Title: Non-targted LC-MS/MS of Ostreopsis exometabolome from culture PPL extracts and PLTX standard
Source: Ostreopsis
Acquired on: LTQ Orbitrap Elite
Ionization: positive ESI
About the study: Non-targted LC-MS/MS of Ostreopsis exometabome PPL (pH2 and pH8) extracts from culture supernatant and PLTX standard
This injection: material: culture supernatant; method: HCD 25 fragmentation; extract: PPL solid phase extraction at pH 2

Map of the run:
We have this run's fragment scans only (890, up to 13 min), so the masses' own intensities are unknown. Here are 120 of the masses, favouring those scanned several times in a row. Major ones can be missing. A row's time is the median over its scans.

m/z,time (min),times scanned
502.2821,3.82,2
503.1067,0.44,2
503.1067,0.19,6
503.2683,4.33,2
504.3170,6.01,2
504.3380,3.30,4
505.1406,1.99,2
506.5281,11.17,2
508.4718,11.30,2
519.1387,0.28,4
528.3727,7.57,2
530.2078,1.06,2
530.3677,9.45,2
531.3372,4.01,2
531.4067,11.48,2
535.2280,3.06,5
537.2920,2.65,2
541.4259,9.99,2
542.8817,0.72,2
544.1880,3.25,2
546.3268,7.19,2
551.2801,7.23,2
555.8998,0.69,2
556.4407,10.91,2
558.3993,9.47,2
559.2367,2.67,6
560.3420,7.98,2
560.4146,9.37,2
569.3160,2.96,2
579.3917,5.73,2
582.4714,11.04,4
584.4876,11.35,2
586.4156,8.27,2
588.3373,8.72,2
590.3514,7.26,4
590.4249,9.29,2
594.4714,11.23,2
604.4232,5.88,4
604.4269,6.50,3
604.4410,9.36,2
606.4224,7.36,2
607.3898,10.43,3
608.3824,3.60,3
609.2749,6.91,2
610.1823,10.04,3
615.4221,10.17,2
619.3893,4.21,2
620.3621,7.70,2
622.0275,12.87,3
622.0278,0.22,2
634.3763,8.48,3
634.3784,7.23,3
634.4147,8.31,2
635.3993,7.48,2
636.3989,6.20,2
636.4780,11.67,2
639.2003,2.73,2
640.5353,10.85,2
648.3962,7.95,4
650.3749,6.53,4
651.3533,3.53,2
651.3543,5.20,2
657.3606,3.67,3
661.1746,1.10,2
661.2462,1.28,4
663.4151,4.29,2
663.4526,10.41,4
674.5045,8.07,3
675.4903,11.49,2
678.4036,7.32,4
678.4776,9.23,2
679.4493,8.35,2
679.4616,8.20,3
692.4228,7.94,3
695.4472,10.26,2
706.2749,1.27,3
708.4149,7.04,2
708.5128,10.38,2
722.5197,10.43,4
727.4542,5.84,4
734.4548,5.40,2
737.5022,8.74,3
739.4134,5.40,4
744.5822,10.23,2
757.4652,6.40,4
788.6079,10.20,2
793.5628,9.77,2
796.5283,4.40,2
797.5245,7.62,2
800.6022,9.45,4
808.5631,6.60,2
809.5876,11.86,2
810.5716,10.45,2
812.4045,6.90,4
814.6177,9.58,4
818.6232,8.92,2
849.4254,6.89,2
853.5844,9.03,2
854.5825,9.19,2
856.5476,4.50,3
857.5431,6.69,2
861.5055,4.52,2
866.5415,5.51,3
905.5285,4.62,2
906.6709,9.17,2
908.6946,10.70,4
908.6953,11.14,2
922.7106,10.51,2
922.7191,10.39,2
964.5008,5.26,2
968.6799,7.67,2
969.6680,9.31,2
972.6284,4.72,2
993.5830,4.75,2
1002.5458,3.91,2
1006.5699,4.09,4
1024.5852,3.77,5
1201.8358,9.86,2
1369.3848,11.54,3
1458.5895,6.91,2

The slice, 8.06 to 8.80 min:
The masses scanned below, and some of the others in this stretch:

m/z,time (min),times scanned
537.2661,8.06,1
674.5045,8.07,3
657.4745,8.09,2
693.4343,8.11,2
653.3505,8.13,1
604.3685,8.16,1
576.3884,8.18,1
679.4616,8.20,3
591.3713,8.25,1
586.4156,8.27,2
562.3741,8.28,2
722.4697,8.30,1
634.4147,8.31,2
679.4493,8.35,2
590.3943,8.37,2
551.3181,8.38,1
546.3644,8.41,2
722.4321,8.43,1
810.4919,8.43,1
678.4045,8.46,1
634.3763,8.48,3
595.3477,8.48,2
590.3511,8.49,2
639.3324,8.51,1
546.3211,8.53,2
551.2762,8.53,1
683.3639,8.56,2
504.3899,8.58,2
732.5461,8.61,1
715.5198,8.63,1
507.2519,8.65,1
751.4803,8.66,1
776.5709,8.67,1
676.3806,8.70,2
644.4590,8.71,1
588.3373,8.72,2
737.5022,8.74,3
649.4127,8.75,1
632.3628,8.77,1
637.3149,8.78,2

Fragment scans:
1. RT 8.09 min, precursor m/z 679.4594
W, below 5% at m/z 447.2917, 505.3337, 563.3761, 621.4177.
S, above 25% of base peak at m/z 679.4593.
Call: Likely PPG (11), CC(O)COC(C)COC(C)COC(C)COC(C)COC(C)COC(C)COC(C)COC(C)COC(C)COC(C)CO (C33H68O12, [M+Na]+). Another ion of the same compound would help confirm this.
Assigned peaks:
- 447.2917: C21H44NaO8+
- 505.3337: C24H50NaO9+
- 563.3761: C27H56NaO10+
- 679.4593: C33H68NaO12+ precursor

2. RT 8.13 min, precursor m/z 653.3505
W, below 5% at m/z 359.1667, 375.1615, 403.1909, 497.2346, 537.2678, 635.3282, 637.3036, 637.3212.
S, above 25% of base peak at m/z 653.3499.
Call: C32H54NaO12+; most likely C32H54O12 as [M+Na]+. No structure assigned. Another ion of the same compound would help confirm this.
Assigned peaks:
- 359.1667: C15H28NaO8+
- 375.1615: C15H28NaO9+
- 497.2346: C23H38NaO10+
- 537.2678: C26H42NaO10+
- 637.3212: C31H50NaO12+ (loss of CH4)
- 653.3499: C32H54NaO12+ precursor

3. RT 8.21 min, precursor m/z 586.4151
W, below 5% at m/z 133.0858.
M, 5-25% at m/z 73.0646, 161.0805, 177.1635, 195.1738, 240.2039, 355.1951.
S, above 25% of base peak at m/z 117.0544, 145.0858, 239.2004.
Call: Best ion formula, uncertain: C28H60NO11+. This spectrum alone may not be enough to confirm it.
Assigned peaks:
- 73.0646: C4H9O+
- 117.0544: C5H9O3+
- 145.0858: C7H13O3+
- 161.0805: C7H13O4+
- 177.1635: C13H21+
- 195.1738: C13H23O+
- 239.2004: C15H27O2+
- 355.1951: C15H31O9+

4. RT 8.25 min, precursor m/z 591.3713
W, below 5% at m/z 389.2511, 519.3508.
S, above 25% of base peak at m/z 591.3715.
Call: C28H56NaO11+; most likely C28H56O11 as [M+Na]+. No structure assigned. Another ion of the same compound would help confirm this.

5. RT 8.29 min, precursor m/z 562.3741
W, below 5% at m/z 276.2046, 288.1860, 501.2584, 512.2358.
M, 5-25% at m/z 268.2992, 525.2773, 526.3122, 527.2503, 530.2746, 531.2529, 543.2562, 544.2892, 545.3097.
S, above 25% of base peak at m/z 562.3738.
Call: The ion is C32H52NO7+. A better scan would help confirm this.

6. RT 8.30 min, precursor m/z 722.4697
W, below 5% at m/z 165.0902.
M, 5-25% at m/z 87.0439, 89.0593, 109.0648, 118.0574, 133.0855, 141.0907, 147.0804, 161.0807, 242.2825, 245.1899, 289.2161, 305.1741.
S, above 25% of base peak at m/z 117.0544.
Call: Formula candidates: C36H68NO13+, score 0.39. Low-mass fragments fit 117.0544 C5H9O3+, 109.0648 C7H9O+, 89.0593 C4H9O2+, 87.0439 C4H7O2+.

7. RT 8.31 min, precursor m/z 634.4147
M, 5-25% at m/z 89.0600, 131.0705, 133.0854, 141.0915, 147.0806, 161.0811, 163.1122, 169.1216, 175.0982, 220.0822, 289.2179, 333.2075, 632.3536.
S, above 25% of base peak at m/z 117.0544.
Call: Formula candidates: C32H60NO11+, score 0.47. Low-mass fragments fit 163.1122 C11H15O+, 141.0915 C8H13O2+, 131.0705 C6H11O3+, 117.0544 C5H9O3+, 89.0600 C4H9O2+.

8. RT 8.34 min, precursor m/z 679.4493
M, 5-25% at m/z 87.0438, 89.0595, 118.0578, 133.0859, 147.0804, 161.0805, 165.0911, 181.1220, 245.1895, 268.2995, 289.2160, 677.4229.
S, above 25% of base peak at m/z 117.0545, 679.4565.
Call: Low-mass fragments fit 117.0545 C5H9O3+, 89.0595 C4H9O2+, 87.0438 C4H7O2+.

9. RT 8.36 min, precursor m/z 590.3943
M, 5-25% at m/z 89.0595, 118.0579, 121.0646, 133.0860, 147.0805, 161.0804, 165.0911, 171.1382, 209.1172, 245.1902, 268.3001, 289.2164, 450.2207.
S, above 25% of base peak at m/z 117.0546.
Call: Formula candidates: C36H52N3O4+, score 0.09. Low-mass fragments fit 171.1382 C10H19O2+, 121.0646 C8H9O+, 117.0546 C5H9O3+, 89.0595 C4H9O2+.

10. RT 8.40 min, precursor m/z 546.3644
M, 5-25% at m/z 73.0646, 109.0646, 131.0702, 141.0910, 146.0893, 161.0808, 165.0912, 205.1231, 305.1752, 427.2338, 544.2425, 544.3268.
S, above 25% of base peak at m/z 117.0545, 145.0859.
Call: Low-mass fragments fit 165.0912 C10H13O2+, 145.0859 C7H13O3+, 141.0910 C8H13O2+, 131.0702 C6H11O3+, 117.0545 C5H9O3+, 109.0646 C7H9O+.

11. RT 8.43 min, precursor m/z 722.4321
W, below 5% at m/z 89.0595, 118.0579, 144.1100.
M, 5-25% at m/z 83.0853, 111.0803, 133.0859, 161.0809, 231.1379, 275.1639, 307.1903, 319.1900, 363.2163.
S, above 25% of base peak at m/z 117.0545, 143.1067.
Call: Low-mass fragments fit 143.1067 C8H15O2+, 117.0545 C5H9O3+, 111.0803 C7H11O+, 83.0853 C6H11+.

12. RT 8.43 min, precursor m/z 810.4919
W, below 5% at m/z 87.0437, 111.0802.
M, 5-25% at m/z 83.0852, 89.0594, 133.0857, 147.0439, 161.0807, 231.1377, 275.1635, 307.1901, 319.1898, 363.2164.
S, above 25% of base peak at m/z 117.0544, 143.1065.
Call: Low-mass fragments fit 143.1065 C8H15O2+, 117.0544 C5H9O3+, 89.0594 C4H9O2+, 83.0852 C6H11+.

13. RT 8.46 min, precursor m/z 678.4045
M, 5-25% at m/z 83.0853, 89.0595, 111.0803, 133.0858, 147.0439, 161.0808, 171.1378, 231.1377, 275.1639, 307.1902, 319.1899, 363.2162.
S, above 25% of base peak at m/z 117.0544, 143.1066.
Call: Formula candidates: C33H60NO13+, score 0.39. Low-mass fragments fit 171.1378 C10H19O2+, 143.1066 C8H15O2+, 117.0544 C5H9O3+, 111.0803 C7H11O+, 89.0595 C4H9O2+, 83.0853 C6H11+.

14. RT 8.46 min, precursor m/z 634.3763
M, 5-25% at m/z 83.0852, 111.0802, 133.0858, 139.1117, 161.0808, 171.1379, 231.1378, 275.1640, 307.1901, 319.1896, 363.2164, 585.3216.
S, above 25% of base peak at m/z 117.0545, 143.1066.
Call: Low-mass fragments fit 171.1379 C10H19O2+, 143.1066 C8H15O2+, 139.1117 C9H15O+, 117.0545 C5H9O3+, 111.0802 C7H11O+, 83.0852 C6H11+.

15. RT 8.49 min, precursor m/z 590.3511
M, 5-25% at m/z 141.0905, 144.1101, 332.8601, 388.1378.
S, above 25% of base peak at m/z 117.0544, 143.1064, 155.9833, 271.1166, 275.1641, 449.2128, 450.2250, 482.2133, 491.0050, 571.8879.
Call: Low-mass fragments fit 143.1064 C8H15O2+, 117.0544 C5H9O3+.

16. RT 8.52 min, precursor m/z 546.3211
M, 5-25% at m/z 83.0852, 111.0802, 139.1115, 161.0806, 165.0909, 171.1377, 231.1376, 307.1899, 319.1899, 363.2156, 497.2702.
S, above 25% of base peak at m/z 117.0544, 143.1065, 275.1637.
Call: Formula candidates: C34H44NO5+, score 0.61. Under C34H44NO5+: fragments: 497.2702 C33H37O4+, 363.2156 C21H31O5+, 319.1899 C19H27O4+, 307.1899 C18H27O4+, 275.1637 C17H23O3+, 231.1376 C15H19O2+, 171.1377 C10H19O2+, 165.0909 C10H13O2+, 161.0806 C7H13O4+, 143.1065 C8H15O2+, 139.1115 C9H15O+, 117.0544 C5H9O3+, 111.0802 C7H11O+, 83.0852 C6H11+.

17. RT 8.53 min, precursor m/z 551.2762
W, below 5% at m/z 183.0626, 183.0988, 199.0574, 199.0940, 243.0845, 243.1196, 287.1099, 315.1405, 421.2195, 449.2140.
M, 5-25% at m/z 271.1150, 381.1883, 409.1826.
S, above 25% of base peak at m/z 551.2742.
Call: Formula candidates: C27H45NaO8P+, score 0.32.

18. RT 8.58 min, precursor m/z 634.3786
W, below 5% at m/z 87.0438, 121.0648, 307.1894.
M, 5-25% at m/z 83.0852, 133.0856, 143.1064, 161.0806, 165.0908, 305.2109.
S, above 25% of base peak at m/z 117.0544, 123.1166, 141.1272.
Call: Formula candidates: C31H56NO12+, score 0.51. Under C31H56NO12+: fragment formulas: 307.1894 C18H27O4+, 305.2109 C19H29O3+, 165.0908 C10H13O2+, 161.0806 C7H13O4+, 143.1064 C8H15O2+, 141.1272 C9H17O+, 123.1166 C9H15+, 121.0648 C8H9O+, 117.0544 C5H9O3+, 87.0438 C4H7O2+, 83.0852 C6H11+.

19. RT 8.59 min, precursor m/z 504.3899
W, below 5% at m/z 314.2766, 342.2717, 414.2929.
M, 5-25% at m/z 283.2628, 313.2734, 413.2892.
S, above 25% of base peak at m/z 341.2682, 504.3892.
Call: Formula candidates: C27H54NO7+, score 0.30.

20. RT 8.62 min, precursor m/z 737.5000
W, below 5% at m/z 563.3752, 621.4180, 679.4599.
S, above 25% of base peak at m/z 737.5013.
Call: Likely PPG (12), CC(O)COC(C)COC(C)COC(C)COC(C)COC(C)COC(C)COC(C)COC(C)COC(C)COC(C)COC(C)CO (C36H74O13, [M+Na]+). Another ion of the same compound would help confirm this.
Assigned peaks:
- 563.3752: C27H56NaO10+
- 621.4180: C30H62NaO11+
- 737.5013: C36H74NaO13+ precursor

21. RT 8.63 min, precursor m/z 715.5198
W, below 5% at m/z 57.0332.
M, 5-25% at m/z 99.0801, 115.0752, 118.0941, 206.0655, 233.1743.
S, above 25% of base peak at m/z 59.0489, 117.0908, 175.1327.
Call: [M+H]+ of C36H74O13: PPG (12), CC(O)COC(C)COC(C)COC(C)COC(C)COC(C)COC(C)COC(C)COC(C)COC(C)COC(C)COC(C)CO. Class: Organooxygen compounds.
Assigned peaks:
- 57.0332: C3H5O+
- 59.0489: C3H7O+
- 99.0801: C6H11O+
- 115.0752: C6H11O2+
- 117.0908: C6H13O2+
- 175.1327: C9H19O3+
- 233.1743: C12H25O4+
Ranked candidates for C36H74O13 [M+H]+:
- 93% PPG (12), CC(O)COC(C)COC(C)COC(C)COC(C)COC(C)COC(C)COC(C)COC(C)COC(C)COC(C)COC(C)CO
- 7% not listed

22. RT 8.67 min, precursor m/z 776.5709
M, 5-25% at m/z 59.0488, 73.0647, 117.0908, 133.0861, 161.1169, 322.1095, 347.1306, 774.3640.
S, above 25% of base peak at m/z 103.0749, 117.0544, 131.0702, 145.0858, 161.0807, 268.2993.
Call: Best ion formula, uncertain: C38H82NO14+. A better scan would help confirm this.
Assigned peaks:
- 59.0488: C3H7O+
- 73.0647: C4H9O+
- 103.0749: C5H11O2+
- 117.0544: C5H9O3+
- 117.0908: C6H13O2+
- 131.0702: C6H11O3+
- 145.0858: C7H13O3+
- 161.0807: C7H13O4+
- 161.1169: C8H17O3+
- 268.2993: C18H38N+

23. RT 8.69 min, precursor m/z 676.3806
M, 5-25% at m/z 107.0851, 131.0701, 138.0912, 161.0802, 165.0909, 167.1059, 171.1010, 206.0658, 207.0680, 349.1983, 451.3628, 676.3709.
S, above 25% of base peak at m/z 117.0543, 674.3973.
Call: Low-mass fragments fit 138.0912 C8H12NO+, 131.0701 C6H11O3+, 117.0543 C5H9O3+, 107.0851 C8H11+.

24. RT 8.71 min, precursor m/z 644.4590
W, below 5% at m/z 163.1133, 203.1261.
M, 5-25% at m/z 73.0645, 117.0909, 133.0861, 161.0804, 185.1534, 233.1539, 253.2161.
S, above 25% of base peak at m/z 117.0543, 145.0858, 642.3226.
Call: Low-mass fragments fit 145.0858 C7H13O3+, 117.0909 C6H13O2+, 117.0543 C5H9O3+.

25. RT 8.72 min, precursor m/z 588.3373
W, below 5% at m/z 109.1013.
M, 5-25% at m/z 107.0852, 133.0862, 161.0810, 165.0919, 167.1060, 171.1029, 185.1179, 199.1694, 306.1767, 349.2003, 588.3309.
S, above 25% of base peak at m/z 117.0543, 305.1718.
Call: Low-mass fragments fit 117.0543 C5H9O3+, 107.0852 C8H11+.

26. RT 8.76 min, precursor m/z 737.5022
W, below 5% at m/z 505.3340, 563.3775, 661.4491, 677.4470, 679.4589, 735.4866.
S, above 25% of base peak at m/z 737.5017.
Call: Best ion formula, uncertain: C36H74NaO13+. Another ion of the same compound would help confirm this.

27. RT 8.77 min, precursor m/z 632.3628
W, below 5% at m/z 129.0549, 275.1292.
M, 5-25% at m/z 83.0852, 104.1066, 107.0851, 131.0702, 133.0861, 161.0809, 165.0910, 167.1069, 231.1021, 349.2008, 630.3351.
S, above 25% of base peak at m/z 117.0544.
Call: Formula candidates: C31H54NO12+, score 0.39. Low-mass fragments fit 167.1069 C10H15O2+, 131.0702 C6H11O3+, 117.0544 C5H9O3+, 107.0851 C8H11+, 104.1066 C5H14NO+, 83.0852 C6H11+.

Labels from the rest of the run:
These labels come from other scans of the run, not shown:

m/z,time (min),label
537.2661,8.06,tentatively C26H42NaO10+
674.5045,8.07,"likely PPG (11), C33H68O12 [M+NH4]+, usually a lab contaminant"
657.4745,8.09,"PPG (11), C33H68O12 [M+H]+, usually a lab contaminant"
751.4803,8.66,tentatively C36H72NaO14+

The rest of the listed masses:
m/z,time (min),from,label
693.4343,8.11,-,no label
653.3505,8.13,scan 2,probably C32H54O12 [M+Na]+
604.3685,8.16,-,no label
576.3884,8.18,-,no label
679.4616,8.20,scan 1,"likely PPG (11), C33H68O12 [M+Na]+, usually a lab contaminant"
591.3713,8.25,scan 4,probably C28H56O11 [M+Na]+
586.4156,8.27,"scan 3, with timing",probably [M+NH4]+ of the molecule that gives 591.3713 (C28H56O11)
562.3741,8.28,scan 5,probably C32H52NO7+
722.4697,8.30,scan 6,no label
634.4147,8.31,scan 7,no label
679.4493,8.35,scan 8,no label
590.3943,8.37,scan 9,no label
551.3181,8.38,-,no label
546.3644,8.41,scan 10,no label
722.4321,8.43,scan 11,no label
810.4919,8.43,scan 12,no label
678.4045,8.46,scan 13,no label
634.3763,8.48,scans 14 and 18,no label
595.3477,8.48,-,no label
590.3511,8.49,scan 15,no label
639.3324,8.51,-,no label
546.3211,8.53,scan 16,no label
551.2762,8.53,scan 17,no label
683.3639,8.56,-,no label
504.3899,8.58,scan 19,no label
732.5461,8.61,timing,"probably [M+NH4]+ of the molecule that gives 715.5198 (PPG (12)), usually a lab contaminant"
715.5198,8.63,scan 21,"PPG (12), C36H74O13 [M+H]+, usually a lab contaminant"
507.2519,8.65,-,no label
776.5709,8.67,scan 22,tentatively C38H82NO14+
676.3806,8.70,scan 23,no label
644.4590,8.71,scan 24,no label
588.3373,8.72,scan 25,no label
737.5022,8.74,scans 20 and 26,"likely PPG (12), C36H74O13 [M+Na]+, usually a lab contaminant"
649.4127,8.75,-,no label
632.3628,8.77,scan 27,no label
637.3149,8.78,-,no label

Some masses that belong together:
- At 8.25 min, 2 masses probably come from one molecule, C28H56O11: 591.3713 [M+Na]+ and 586.4156 [M+NH4]+.
- At 8.63 min, 2 masses probably come from one molecule, PPG (12) (C36H74O13), usually a lab contaminant: 715.5198 [M+H]+ and 732.5461 [M+NH4]+.